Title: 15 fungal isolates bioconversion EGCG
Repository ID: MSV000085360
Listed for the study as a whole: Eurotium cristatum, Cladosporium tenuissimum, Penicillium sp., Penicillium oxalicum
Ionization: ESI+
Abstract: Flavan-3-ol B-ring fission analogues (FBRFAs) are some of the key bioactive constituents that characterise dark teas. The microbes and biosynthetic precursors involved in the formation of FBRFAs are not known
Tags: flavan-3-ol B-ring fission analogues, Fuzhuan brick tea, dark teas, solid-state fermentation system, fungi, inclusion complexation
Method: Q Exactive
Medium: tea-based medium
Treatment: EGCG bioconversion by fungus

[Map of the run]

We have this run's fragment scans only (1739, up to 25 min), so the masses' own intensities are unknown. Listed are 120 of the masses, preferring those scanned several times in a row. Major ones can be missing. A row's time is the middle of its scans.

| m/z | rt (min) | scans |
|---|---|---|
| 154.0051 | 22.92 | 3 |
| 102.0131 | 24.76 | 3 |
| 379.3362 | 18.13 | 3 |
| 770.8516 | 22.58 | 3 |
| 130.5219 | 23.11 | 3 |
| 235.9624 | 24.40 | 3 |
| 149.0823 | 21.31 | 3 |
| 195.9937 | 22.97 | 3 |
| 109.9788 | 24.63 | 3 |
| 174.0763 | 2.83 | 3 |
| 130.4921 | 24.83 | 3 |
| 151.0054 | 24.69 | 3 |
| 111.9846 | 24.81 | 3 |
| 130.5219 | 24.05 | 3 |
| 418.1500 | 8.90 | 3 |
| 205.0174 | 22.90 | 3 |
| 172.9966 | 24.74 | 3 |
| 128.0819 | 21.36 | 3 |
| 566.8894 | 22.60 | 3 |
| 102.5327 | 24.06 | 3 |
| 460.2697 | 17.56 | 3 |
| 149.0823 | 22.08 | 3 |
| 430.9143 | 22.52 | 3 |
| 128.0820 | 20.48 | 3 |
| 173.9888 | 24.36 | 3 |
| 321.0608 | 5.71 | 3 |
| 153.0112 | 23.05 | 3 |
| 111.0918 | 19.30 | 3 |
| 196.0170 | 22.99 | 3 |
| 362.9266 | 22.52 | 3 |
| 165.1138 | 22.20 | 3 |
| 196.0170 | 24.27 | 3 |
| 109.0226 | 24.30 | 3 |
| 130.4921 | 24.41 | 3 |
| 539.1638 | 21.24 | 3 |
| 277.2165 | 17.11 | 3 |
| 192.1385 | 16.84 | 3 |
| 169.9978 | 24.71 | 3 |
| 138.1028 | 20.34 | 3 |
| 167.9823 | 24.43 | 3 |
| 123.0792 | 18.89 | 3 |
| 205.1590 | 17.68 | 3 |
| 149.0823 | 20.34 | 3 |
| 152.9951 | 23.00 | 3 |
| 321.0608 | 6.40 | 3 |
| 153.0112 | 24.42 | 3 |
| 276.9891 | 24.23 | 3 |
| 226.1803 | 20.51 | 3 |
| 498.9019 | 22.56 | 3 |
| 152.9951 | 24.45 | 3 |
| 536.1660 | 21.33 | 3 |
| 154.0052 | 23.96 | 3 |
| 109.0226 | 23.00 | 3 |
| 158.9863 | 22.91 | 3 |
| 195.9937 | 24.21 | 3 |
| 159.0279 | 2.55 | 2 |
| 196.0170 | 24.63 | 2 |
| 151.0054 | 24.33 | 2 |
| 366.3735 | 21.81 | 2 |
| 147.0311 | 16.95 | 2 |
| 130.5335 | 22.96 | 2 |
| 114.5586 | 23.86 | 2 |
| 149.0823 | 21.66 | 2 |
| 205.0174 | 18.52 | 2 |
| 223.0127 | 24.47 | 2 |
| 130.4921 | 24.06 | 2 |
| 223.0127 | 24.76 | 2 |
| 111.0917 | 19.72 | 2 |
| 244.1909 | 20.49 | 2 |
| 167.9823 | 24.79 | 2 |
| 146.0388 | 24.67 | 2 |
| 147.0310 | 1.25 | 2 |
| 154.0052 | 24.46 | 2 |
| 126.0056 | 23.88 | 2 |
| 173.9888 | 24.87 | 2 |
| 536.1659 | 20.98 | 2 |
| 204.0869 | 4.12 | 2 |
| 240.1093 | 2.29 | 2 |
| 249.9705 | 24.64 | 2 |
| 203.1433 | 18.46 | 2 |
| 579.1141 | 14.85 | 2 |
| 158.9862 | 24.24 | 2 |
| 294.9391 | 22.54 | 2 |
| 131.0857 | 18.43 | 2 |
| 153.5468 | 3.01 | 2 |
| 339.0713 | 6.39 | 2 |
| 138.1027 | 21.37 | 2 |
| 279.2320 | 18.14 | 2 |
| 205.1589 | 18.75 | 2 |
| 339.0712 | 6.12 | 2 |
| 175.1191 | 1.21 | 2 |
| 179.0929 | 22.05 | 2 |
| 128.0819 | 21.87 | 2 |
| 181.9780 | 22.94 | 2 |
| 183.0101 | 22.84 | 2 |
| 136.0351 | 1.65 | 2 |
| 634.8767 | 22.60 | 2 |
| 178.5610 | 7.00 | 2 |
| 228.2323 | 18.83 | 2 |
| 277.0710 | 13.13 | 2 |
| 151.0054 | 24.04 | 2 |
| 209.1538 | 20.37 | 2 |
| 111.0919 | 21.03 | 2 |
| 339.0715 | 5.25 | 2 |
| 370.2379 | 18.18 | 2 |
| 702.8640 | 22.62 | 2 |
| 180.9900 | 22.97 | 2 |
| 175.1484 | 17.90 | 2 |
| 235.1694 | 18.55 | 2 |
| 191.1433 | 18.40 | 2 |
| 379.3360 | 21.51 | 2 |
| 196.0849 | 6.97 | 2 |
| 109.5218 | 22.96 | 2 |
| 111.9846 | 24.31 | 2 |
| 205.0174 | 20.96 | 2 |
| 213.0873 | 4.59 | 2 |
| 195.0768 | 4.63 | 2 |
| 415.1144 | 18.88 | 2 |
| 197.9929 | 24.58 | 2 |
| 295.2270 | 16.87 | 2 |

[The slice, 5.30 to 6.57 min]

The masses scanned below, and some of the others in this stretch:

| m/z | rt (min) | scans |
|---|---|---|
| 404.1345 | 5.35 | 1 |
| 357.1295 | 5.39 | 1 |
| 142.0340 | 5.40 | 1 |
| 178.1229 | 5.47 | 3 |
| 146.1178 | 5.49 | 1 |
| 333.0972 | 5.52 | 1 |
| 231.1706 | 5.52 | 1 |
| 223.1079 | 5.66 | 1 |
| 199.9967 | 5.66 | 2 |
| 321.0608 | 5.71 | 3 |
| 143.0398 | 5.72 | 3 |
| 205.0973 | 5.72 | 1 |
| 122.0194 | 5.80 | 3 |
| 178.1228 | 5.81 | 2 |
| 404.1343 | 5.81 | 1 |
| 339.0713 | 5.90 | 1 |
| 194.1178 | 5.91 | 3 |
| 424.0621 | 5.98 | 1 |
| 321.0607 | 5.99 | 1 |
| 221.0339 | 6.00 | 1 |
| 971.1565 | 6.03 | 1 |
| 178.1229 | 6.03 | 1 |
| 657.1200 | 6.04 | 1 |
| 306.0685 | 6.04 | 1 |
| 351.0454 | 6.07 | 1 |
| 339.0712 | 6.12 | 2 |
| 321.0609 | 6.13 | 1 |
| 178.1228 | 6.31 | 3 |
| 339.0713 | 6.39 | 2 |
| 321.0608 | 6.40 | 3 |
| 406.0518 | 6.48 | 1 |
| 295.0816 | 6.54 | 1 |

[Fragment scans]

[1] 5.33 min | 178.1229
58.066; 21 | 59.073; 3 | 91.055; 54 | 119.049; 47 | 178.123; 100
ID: Ion formula C11H16NO+; adduct and structure open.
Fragment ions: 58.066: C3H8N+ (C8H8O lost); 91.055: C7H7+ (C4H9NO lost); 119.049: C8H7O+ (C3H9N lost); 178.123: C11H16NO+ precursor
Chance of each structure for C11H16NO [M]+: 0.26 (3-formylphenyl)methyl-trimethylazanium, C[N+](C)(C)Cc1cccc(C=O)c1; 0.26 (2-formylphenyl)methyl-trimethylazanium, C[N+](C)(C)Cc1ccccc1C=O; 0.16 trimethyl(phenacyl)azanium, C[N+](C)(C)CC(=O)c1ccccc1; 0.04 (4-formylphenyl)methyl-trimethylazanium, C[N+](C)(C)Cc1ccc(C=O)cc1; 0.28 not listed

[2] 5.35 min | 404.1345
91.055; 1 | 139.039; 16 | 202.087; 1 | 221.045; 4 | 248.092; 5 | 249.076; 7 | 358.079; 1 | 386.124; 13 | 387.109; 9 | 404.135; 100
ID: Ion formula C20H22NO8+; adduct and structure open.
Fragment ions: 91.055: C7H7+; 139.039: C7H7O3+; 202.087: C12H12NO2+; 221.045: C11H9O5+ (C9H13NO3 lost); 248.092: C13H14NO4+ (C7H8O4 lost); 249.076: C13H13O5+ (C7H9NO3 lost); 386.124: C20H20NO7+ (H2O lost); 387.109: C20H19O8+ (NH3 lost); 404.135: C20H22NO8+ precursor

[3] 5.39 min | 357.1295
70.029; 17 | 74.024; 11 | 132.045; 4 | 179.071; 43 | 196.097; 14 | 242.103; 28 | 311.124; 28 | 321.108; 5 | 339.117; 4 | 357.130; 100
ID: Ion formula C15H21N2O8+; adduct and structure open.
Fragment ions: 70.029: C3H4NO+; 74.024: C2H4NO2+; 132.045: C8H6NO+; 179.071: C10H11O3+ (C5H10N2O5 lost); 196.097: C10H14NO3+ (C5H7NO5 lost); 242.103: C11H16NO5+ (C4H5NO3 lost); 311.124: C14H19N2O6+ (CH2O2 lost); 357.130: C15H21N2O8+ precursor

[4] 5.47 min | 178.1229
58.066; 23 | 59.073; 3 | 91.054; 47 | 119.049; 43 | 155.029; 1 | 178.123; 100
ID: Ion formula C11H16NO+; adduct and structure open.
Fragment ions: 58.066: C3H8N+ (C8H8O lost); 91.054: C7H7+ (C4H9NO lost); 119.049: C8H7O+ (C3H9N lost); 178.123: C11H16NO+ precursor
Chance of each structure for C11H16NO [M]+: 0.26 (3-formylphenyl)methyl-trimethylazanium, C[N+](C)(C)Cc1cccc(C=O)c1; 0.26 (2-formylphenyl)methyl-trimethylazanium, C[N+](C)(C)Cc1ccccc1C=O; 0.16 trimethyl(phenacyl)azanium, C[N+](C)(C)CC(=O)c1ccccc1; 0.04 (4-formylphenyl)methyl-trimethylazanium, C[N+](C)(C)Cc1ccc(C=O)cc1; 0.28 not listed

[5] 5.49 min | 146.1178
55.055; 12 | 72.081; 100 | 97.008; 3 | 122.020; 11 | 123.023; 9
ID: Ion formula C7H16NO2+; adduct and structure open. Class: Carboxylic acids and derivatives.
Fragment ions: 55.055: C4H7+ (C3H9NO2 lost); 72.081: C4H10N+ (C3H6O2 lost)

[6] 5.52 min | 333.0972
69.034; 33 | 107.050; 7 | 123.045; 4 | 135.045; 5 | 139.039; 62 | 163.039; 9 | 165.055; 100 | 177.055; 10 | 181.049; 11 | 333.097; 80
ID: Likely formula C17H16O7 ([M+H]+, ion C17H17O7+).
Fragment ions: 69.034: C4H5O+; 107.050: C7H7O+; 123.045: C7H7O2+; 135.045: C8H7O2+ (C9H10O5 lost); 139.039: C7H7O3+ (C10H10O4 lost); 163.039: C9H7O3+ (C8H10O4 lost); 165.055: C9H9O3+ (C8H8O4 lost); 177.055: C10H9O3+ (C7H8O4 lost); 181.049: C9H9O4+ (C8H8O3 lost); 333.097: C17H17O7+ precursor

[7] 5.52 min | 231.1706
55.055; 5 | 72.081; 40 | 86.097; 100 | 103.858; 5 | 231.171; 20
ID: Tentatively ValylIsoleucine, CCC(C)C(NC(=O)C(N)C(C)C)C(=O)O or a related isomer (C11H22N2O3, [M+H]+). Class: Carboxylic acids and derivatives.
Fragment ions: 55.055: C4H7+ (C7H16N2O3 lost); 72.081: C4H10N+ (C7H13NO3 lost); 86.097: C5H12N+ (C6H11NO3 lost); 231.171: C11H23N2O3+ precursor

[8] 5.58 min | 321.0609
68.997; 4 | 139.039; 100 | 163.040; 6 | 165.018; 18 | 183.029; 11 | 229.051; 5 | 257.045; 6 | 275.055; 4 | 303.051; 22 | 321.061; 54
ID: Dihydromyricetin, C15H12O8, [M+H]+, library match (level 2). SMILES O=C1C(O)c2c(O)cc(O)cc2OC1c1cc(O)c(O)c(O)c1.
Fragment ions: 68.997: C3HO2+; 139.039: C7H7O3+ (C8H6O5 lost); 163.040: C9H7O3+ (C6H6O5 lost); 165.018: C8H5O4+ (C7H8O4 lost); 183.029: C8H7O5+ (C7H6O3 lost); 229.051: C13H9O4+ (C2H4O4 lost); 257.045: C14H9O5+ (CH2O2 + H2O lost); 275.055: C14H11O6+ (CH2O2 lost); 303.051: C15H11O7+ (H2O lost); 321.061: C15H13O8+ precursor

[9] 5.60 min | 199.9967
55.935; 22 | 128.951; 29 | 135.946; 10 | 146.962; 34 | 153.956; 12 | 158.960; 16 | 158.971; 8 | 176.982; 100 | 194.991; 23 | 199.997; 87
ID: Likely inorganic or metal-containing ion.

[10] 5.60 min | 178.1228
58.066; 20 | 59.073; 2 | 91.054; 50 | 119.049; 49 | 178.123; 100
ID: Ion formula C11H16NO+; adduct and structure open. Class: Benzene and substituted derivatives.
Fragment ions: 58.066: C3H8N+ (C8H8O lost); 91.054: C7H7+ (C4H9NO lost); 119.049: C8H7O+ (C3H9N lost); 178.123: C11H16NO+ precursor
Chance of each structure for C11H16NO [M]+: 0.26 (3-formylphenyl)methyl-trimethylazanium, C[N+](C)(C)Cc1cccc(C=O)c1; 0.26 (2-formylphenyl)methyl-trimethylazanium, C[N+](C)(C)Cc1ccccc1C=O; 0.16 trimethyl(phenacyl)azanium, C[N+](C)(C)CC(=O)c1ccccc1; 0.04 (4-formylphenyl)methyl-trimethylazanium, C[N+](C)(C)Cc1ccc(C=O)cc1; 0.28 not listed

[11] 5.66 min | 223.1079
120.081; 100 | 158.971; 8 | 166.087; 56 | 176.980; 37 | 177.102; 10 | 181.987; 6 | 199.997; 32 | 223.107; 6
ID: Likely Glycyl-phenylalanine, NCC(=O)NC(Cc1ccccc1)C(=O)O or a close isomer (C11H14N2O3, [M+H]+). Class: Carboxylic acids and derivatives.
Fragment ions: 120.081: C8H10N+ (C3H5NO3 lost); 166.087: C9H12NO2+ (C2H3NO lost); 177.102: C10H13N2O+ (CH2O2 lost); 223.107: C11H15N2O3+ precursor

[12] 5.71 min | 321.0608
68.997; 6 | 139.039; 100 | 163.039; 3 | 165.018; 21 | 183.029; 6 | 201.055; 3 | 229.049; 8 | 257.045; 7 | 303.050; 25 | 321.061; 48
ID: Dihydromyricetin, C15H12O8, [M+H]+, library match (level 2). SMILES O=C1C(O)c2c(O)cc(O)cc2OC1c1cc(O)c(O)c(O)c1.
Fragment ions: 68.997: C3HO2+; 139.039: C7H7O3+ (C8H6O5 lost); 163.039: C9H7O3+ (C6H6O5 lost); 165.018: C8H5O4+ (C7H8O4 lost); 183.029: C8H7O5+ (C7H6O3 lost); 201.055: C12H9O3+ (C3H4O5 lost); 229.049: C13H9O4+ (C2H4O4 lost); 257.045: C14H9O5+ (CH2O2 + H2O lost); 303.050: C15H11O7+ (H2O lost); 321.061: C15H13O8+ precursor

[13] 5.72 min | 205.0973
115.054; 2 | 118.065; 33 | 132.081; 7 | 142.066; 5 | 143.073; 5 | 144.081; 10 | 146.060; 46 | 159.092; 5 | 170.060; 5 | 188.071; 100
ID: [M+H]+ of Tryptophan (C11H12N2O2); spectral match. NC(Cc1c[nH]c2ccccc12)C(=O)O. (Organoheterocyclic compounds / Indoles and derivatives).
Fragment ions: 115.054: C9H7+ (C2H6N2O2 lost); 118.065: C8H8N+ (piece *c1c[nH]c2ccccc12); 132.081: C9H10N+ (piece *Cc1c[nH]c2ccccc12); 142.066: C10H8N+ (CH5NO2 lost); 144.081: C10H10N+ (CH3NO2 lost); 146.060: C9H8NO+ (C2H5NO lost); 159.092: C10H11N2+ tryptophan immonium; 170.060: C11H8NO+ (H2O + NH3 lost); 188.071: C11H10NO2+ (NH3 lost)

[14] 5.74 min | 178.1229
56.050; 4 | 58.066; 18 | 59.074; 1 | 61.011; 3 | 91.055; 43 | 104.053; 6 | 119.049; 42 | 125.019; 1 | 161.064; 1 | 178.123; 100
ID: Ion formula C11H16NO+; adduct and structure open.
Fragment ions: 56.050: C3H6N+ (C8H10O lost); 58.066: C3H8N+ (C8H8O lost); 91.055: C7H7+ (C4H9NO lost); 119.049: C8H7O+ (C3H9N lost); 178.123: C11H16NO+ precursor
Chance of each structure for C11H16NO [M]+: 0.25 (3-formylphenyl)methyl-trimethylazanium, C[N+](C)(C)Cc1cccc(C=O)c1; 0.25 (2-formylphenyl)methyl-trimethylazanium, C[N+](C)(C)Cc1ccccc1C=O; 0.16 trimethyl(phenacyl)azanium, C[N+](C)(C)CC(=O)c1ccccc1; 0.04 (4-formylphenyl)methyl-trimethylazanium, C[N+](C)(C)Cc1ccc(C=O)cc1; 0.30 not listed

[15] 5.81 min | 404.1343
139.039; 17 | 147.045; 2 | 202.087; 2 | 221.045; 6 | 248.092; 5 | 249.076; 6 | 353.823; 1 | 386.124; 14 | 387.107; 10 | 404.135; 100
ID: Ion formula C20H22NO8+; adduct and structure open.
Fragment ions: 139.039: C7H7O3+; 147.045: C9H7O2+; 202.087: C12H12NO2+; 221.045: C11H9O5+ (C9H13NO3 lost); 248.092: C13H14NO4+ (C7H8O4 lost); 249.076: C13H13O5+ (C7H9NO3 lost); 386.124: C20H20NO7+ (H2O lost); 387.107: C20H19O8+ (NH3 lost); 404.135: C20H22NO8+ precursor

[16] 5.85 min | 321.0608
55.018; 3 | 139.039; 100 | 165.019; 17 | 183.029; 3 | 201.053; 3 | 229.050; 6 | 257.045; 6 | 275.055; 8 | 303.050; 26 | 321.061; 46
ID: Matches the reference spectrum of Dihydromyricetin. Formula C15H12O8, ion [M+H]+, structure O=C1C(O)c2c(O)cc(O)cc2OC1c1cc(O)c(O)c(O)c1.
Fragment ions: 55.018: C3H3O+; 139.039: C7H7O3+ (C8H6O5 lost); 165.019: C8H5O4+ (C7H8O4 lost); 183.029: C8H7O5+ (C7H6O3 lost); 229.050: C13H9O4+ (C2H4O4 lost); 257.045: C14H9O5+ (CH2O2 + H2O lost); 275.055: C14H11O6+ (CH2O2 lost); 303.050: C15H11O7+ (H2O lost); 321.061: C15H13O8+ precursor

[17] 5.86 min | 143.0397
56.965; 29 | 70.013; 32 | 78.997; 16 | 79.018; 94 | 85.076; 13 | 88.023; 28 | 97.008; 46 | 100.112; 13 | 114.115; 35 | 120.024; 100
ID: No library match. Formula: undetermined.

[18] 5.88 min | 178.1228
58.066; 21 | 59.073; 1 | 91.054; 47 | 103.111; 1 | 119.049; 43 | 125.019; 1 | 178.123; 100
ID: Ion formula C11H16NO+; adduct and structure open.
Fragment ions: 58.066: C3H8N+ (C8H8O lost); 91.054: C7H7+ (C4H9NO lost); 119.049: C8H7O+ (C3H9N lost); 178.123: C11H16NO+ precursor
Chance of each structure for C11H16NO [M]+: 0.26 (3-formylphenyl)methyl-trimethylazanium, C[N+](C)(C)Cc1cccc(C=O)c1; 0.26 (2-formylphenyl)methyl-trimethylazanium, C[N+](C)(C)Cc1ccccc1C=O; 0.16 trimethyl(phenacyl)azanium, C[N+](C)(C)CC(=O)c1ccccc1; 0.04 (4-formylphenyl)methyl-trimethylazanium, C[N+](C)(C)Cc1ccc(C=O)cc1; 0.28 not listed

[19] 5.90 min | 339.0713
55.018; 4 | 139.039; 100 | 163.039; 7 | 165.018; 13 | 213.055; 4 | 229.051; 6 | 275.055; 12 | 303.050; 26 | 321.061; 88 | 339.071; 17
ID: Likely formula C15H14O9 ([M+H]+, ion C15H15O9+).
Fragment ions: 139.039: C7H7O3+; 163.039: C9H7O3+ (C6H8O6 lost); 165.018: C8H5O4+ (C7H10O5 lost); 229.051: C13H9O4+ (C2H6O5 lost); 275.055: C14H11O6+ (CH2O2 + H2O lost); 303.050: C15H11O7+ (2 H2O lost); 321.061: C15H13O8+ (H2O lost); 339.071: C15H15O9+ precursor

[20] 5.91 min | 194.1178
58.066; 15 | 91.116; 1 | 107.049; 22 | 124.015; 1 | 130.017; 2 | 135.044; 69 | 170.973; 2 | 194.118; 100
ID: Tentatively (4-carboxyphenyl)methyl-trimethylazanium, C[N+](C)(C)Cc1ccc(C(=O)O)cc1 or a related isomer (C11H16NO2, [M]+).
Fragment ions: 58.066: C3H8N+ (C8H8O2 lost); 107.049: C7H7O+ (C4H9NO lost); 135.044: C8H7O2+ (C3H9N lost); 194.118: C11H16NO2+ precursor
Chance of each structure for C11H16NO2 [M]+: 0.35 (4-carboxyphenyl)methyl-trimethylazanium, C[N+](C)(C)Cc1ccc(C(=O)O)cc1; 0.06 (3-carboxyphenyl)methyl-trimethylazanium, C[N+](C)(C)Cc1cccc(C(=O)O)c1; 0.59 not listed

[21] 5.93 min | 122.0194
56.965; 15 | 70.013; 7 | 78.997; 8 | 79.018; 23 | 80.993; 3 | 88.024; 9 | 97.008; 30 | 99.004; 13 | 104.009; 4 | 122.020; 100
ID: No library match. Formula: undetermined. Neutral losses: H2O to 104.009.

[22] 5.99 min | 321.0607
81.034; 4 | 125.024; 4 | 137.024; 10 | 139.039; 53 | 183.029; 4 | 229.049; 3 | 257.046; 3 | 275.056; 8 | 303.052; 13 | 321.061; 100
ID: Ion formula C15H13O8+; adduct and structure open. Class: Benzopyrans.
Fragment ions: 81.034: C5H5O+; 125.024: C6H5O3+ (C9H8O5 lost); 137.024: C7H5O3+ (C8H8O5 lost); 139.039: C7H7O3+ (C8H6O5 lost); 183.029: C8H7O5+ (C7H6O3 lost); 229.049: C13H9O4+ (C2H4O4 lost); 275.056: C14H11O6+ (CH2O2 lost); 321.061: C15H13O8+ precursor

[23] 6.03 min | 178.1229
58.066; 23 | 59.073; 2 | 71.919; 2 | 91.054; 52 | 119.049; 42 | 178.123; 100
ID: Ion formula C11H16NO+; adduct and structure open.
Fragment ions: 58.066: C3H8N+ (C8H8O lost); 91.054: C7H7+ (C4H9NO lost); 119.049: C8H7O+ (C3H9N lost); 178.123: C11H16NO+ precursor
Chance of each structure for C11H16NO [M]+: 0.26 (3-formylphenyl)methyl-trimethylazanium, C[N+](C)(C)Cc1cccc(C=O)c1; 0.26 (2-formylphenyl)methyl-trimethylazanium, C[N+](C)(C)Cc1ccccc1C=O; 0.16 trimethyl(phenacyl)azanium, C[N+](C)(C)CC(=O)c1ccccc1; 0.04 (4-formylphenyl)methyl-trimethylazanium, C[N+](C)(C)Cc1ccc(C=O)cc1; 0.28 not listed

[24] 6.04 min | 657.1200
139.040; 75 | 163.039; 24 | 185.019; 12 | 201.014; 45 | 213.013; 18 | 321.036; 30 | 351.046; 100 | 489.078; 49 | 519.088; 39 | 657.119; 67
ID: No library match. Formula: undetermined. By mass alone: 139.040 C7H7O3+.

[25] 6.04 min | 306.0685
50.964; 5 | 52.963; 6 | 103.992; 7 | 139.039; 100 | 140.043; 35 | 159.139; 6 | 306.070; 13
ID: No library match. Formula: undetermined. By mass alone: 139.039 C7H7O3+.

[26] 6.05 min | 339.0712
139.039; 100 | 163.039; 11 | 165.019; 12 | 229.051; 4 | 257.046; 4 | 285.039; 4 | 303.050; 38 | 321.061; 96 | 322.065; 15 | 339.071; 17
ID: Likely formula C15H14O9 ([M+H]+, ion C15H15O9+).
Fragment ions: 139.039: C7H7O3+; 163.039: C9H7O3+ (C6H8O6 lost); 165.019: C8H5O4+ (C7H10O5 lost); 285.039: C15H9O6+ (3 H2O lost); 303.050: C15H11O7+ (2 H2O lost); 321.061: C15H13O8+ (H2O lost); 339.071: C15H15O9+ precursor

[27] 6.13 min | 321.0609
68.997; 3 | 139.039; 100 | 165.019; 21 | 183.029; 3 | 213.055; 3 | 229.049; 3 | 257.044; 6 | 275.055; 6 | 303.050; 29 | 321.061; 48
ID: Appears at about the same time as scan 26, and together they fit one molecule, C15H14O9, as [M+H]+ there and [M+H-H2O]+ here. From this scan alone: C15H12O8, seen as [M+H]+. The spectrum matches Dihydromyricetin, O=C1C(O)c2c(O)cc(O)cc2OC1c1cc(O)c(O)c(O)c1 (MSI level 2).
Fragment ions: 68.997: C3HO2+; 139.039: C7H7O3+ (C8H6O5 lost); 165.019: C8H5O4+ (C7H8O4 lost); 183.029: C8H7O5+ (C7H6O3 lost); 213.055: C13H9O3+ (C2H4O5 lost); 229.049: C13H9O4+ (C2H4O4 lost); 257.044: C14H9O5+ (CH2O2 + H2O lost); 275.055: C14H11O6+ (CH2O2 lost); 303.050: C15H11O7+ (H2O lost); 321.061: C15H13O8+ precursor

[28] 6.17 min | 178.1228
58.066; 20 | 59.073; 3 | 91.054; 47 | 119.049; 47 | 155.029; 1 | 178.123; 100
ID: Ion formula C11H16NO+; adduct and structure open.
Fragment ions: 58.066: C3H8N+ (C8H8O lost); 91.054: C7H7+ (C4H9NO lost); 119.049: C8H7O+ (C3H9N lost); 178.123: C11H16NO+ precursor
Chance of each structure for C11H16NO [M]+: 0.26 (3-formylphenyl)methyl-trimethylazanium, C[N+](C)(C)Cc1cccc(C=O)c1; 0.26 (2-formylphenyl)methyl-trimethylazanium, C[N+](C)(C)Cc1ccccc1C=O; 0.16 trimethyl(phenacyl)azanium, C[N+](C)(C)CC(=O)c1ccccc1; 0.04 (4-formylphenyl)methyl-trimethylazanium, C[N+](C)(C)Cc1ccc(C=O)cc1; 0.28 not listed

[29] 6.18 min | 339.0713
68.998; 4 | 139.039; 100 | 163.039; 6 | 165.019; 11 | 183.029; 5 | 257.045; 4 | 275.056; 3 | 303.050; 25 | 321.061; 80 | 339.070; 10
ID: Likely formula C15H14O9 ([M+H]+, ion C15H15O9+).
Fragment ions: 139.039: C7H7O3+; 163.039: C9H7O3+ (C6H8O6 lost); 165.019: C8H5O4+ (C7H10O5 lost); 183.029: C8H7O5+ (C7H8O4 lost); 303.050: C15H11O7+ (2 H2O lost); 321.061: C15H13O8+ (H2O lost); 339.070: C15H15O9+ precursor

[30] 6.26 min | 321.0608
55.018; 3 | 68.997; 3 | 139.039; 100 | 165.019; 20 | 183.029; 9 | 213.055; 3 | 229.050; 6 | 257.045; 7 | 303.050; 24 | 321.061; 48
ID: C15H12O8, seen as [M+H]+. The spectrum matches Dihydromyricetin, O=C1C(O)c2c(O)cc(O)cc2OC1c1cc(O)c(O)c(O)c1 (MSI level 2).
Fragment ions: 55.018: C3H3O+; 68.997: C3HO2+; 139.039: C7H7O3+ (C8H6O5 lost); 165.019: C8H5O4+ (C7H8O4 lost); 183.029: C8H7O5+ (C7H6O3 lost); 213.055: C13H9O3+ (C2H4O5 lost); 229.050: C13H9O4+ (C2H4O4 lost); 257.045: C14H9O5+ (CH2O2 + H2O lost); 303.050: C15H11O7+ (H2O lost); 321.061: C15H13O8+ precursor

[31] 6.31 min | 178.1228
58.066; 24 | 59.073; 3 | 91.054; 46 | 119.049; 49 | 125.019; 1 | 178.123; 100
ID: Ion formula C11H16NO+; adduct and structure open.
Fragment ions: 58.066: C3H8N+ (C8H8O lost); 91.054: C7H7+ (C4H9NO lost); 119.049: C8H7O+ (C3H9N lost); 178.123: C11H16NO+ precursor
Chance of each structure for C11H16NO [M]+: 0.26 (3-formylphenyl)methyl-trimethylazanium, C[N+](C)(C)Cc1cccc(C=O)c1; 0.26 (2-formylphenyl)methyl-trimethylazanium, C[N+](C)(C)Cc1ccccc1C=O; 0.16 trimethyl(phenacyl)azanium, C[N+](C)(C)CC(=O)c1ccccc1; 0.04 (4-formylphenyl)methyl-trimethylazanium, C[N+](C)(C)Cc1ccc(C=O)cc1; 0.28 not listed

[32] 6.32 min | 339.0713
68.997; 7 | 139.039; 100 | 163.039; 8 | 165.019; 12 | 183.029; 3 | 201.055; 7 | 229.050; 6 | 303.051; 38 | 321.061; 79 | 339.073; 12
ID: Likely formula C15H14O9 ([M+H]+, ion C15H15O9+).
Fragment ions: 68.997: C3HO2+; 139.039: C7H7O3+; 163.039: C9H7O3+ (C6H8O6 lost); 165.019: C8H5O4+ (C7H10O5 lost); 201.055: C12H9O3+ (C3H6O6 lost); 229.050: C13H9O4+ (C2H6O5 lost); 303.051: C15H11O7+ (2 H2O lost); 321.061: C15H13O8+ (H2O lost); 339.073: C15H15O9+ precursor

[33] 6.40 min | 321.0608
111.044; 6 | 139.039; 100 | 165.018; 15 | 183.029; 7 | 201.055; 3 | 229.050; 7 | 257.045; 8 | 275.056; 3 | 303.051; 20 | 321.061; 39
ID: Appears at about the same time as scan 32, and the two masses fit one molecule, C15H14O9, as [M+H]+ there and [M+H-H2O]+ here. From this scan alone: C15H12O8, seen as [M+H]+. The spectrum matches Dihydromyricetin, O=C1C(O)c2c(O)cc(O)cc2OC1c1cc(O)c(O)c(O)c1 (MSI level 2).
Fragment ions: 139.039: C7H7O3+ (C8H6O5 lost); 165.018: C8H5O4+ (C7H8O4 lost); 183.029: C8H7O5+ (C7H6O3 lost); 201.055: C12H9O3+ (C3H4O5 lost); 229.050: C13H9O4+ (C2H4O4 lost); 257.045: C14H9O5+ (CH2O2 + H2O lost); 275.056: C14H11O6+ (CH2O2 lost); 303.051: C15H11O7+ (H2O lost); 321.061: C15H13O8+ precursor

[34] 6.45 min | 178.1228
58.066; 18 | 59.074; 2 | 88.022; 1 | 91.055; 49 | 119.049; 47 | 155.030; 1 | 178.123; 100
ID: Ion formula C11H16NO+; adduct and structure open.
Fragment ions: 58.066: C3H8N+ (C8H8O lost); 91.055: C7H7+ (C4H9NO lost); 119.049: C8H7O+ (C3H9N lost); 178.123: C11H16NO+ precursor
Chance of each structure for C11H16NO [M]+: 0.26 (3-formylphenyl)methyl-trimethylazanium, C[N+](C)(C)Cc1cccc(C=O)c1; 0.26 (2-formylphenyl)methyl-trimethylazanium, C[N+](C)(C)Cc1ccccc1C=O; 0.16 trimethyl(phenacyl)azanium, C[N+](C)(C)CC(=O)c1ccccc1; 0.04 (4-formylphenyl)methyl-trimethylazanium, C[N+](C)(C)Cc1ccc(C=O)cc1; 0.28 not listed

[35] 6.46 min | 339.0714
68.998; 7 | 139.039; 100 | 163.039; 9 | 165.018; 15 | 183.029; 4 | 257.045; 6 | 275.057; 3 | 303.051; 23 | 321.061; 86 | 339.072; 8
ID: Likely formula C15H14O9 ([M+H]+, ion C15H15O9+).
Fragment ions: 68.998: C3HO2+; 139.039: C7H7O3+; 163.039: C9H7O3+ (C6H8O6 lost); 165.018: C8H5O4+ (C7H10O5 lost); 257.045: C14H9O5+; 303.051: C15H11O7+ (2 H2O lost); 321.061: C15H13O8+ (H2O lost); 339.072: C15H15O9+ precursor

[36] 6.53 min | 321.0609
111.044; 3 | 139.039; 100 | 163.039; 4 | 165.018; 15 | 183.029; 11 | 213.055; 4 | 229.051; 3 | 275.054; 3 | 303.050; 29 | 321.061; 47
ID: This mass peaks at the same time as that of scan 32, and the two masses fit one molecule, C15H14O9, as [M+H]+ there and [M+H-H2O]+ here. Going by this scan only: [M+H]+, C15H12O8, c1(O)cc(O)cc2c1C(O)C(=O)C(c1cc(O)c(O)c(O)c1)O2, Dihydromyricetin [level 2].
Fragment ions: 139.039: C7H7O3+ (C8H6O5 lost); 163.039: C9H7O3+ (C6H6O5 lost); 165.018: C8H5O4+ (C7H8O4 lost); 183.029: C8H7O5+ (C7H6O3 lost); 213.055: C13H9O3+ (C2H4O5 lost); 229.051: C13H9O4+ (C2H4O4 lost); 303.050: C15H11O7+ (H2O lost); 321.061: C15H13O8+ precursor

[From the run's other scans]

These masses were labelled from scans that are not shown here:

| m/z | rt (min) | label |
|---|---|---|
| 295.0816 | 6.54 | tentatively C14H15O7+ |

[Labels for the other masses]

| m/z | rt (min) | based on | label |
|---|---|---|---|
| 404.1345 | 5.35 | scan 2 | C20H22NO8+ |
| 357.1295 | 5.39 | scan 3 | C15H21N2O8+ |
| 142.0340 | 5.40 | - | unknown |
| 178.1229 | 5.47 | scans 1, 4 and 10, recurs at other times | C11H16NO+ (perhaps background, or a peak's tail) |
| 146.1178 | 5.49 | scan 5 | C7H16NO2+ |
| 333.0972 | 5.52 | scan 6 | probably C17H16O7 [M+H]+ |
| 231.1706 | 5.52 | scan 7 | tentatively ValylIsoleucine or an isomer, C11H22N2O3 [M+H]+ |
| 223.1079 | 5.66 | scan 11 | likely Glycyl-phenylalanine or an isomer, C11H14N2O3 [M+H]+ |
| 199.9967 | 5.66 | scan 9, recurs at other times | probably an inorganic or metal-containing ion (perhaps background, or a peak's tail) |
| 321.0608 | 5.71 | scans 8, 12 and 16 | putatively Dihydromyricetin, C15H12O8 [M+H]+ |
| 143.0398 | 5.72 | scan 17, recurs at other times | unknown (perhaps background, or a peak's tail) |
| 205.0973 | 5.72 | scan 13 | putatively Tryptophan, C11H12N2O2 [M+H]+ |
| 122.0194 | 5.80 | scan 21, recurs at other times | unknown (perhaps background, or a peak's tail) |
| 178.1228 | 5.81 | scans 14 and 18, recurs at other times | C11H16NO+ (perhaps background, or a peak's tail) |
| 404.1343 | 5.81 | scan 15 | C20H22NO8+ |
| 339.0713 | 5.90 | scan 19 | probably C15H14O9 [M+H]+ |
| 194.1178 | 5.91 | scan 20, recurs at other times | tentatively (4-carboxyphenyl)methyl-trimethylazanium or an isomer, C11H16NO2 [M]+, usually a lab contaminant (perhaps background, or a peak's tail) |
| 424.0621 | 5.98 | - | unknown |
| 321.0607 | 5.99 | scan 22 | C15H13O8+ |
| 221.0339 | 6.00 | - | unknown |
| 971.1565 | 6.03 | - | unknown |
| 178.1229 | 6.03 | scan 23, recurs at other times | C11H16NO+ (perhaps background, or a peak's tail) |
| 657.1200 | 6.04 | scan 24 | unknown |
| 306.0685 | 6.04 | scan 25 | unknown |
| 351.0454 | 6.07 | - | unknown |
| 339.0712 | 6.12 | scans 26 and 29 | probably C15H14O9 [M+H]+ |
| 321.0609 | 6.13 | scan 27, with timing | putatively Dihydromyricetin, C15H12O8 [M+H]+, though it may just be [M+H-H2O]+ of the molecule that gives 339.0712 (C15H14O9) |
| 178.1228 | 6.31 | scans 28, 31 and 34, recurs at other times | C11H16NO+ (perhaps background, or a peak's tail) |
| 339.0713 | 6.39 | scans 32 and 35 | probably C15H14O9 [M+H]+ |
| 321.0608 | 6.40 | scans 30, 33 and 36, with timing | putatively Dihydromyricetin, C15H12O8 [M+H]+, though it may just be [M+H-H2O]+ of the molecule that gives 339.0713 (C15H14O9) |
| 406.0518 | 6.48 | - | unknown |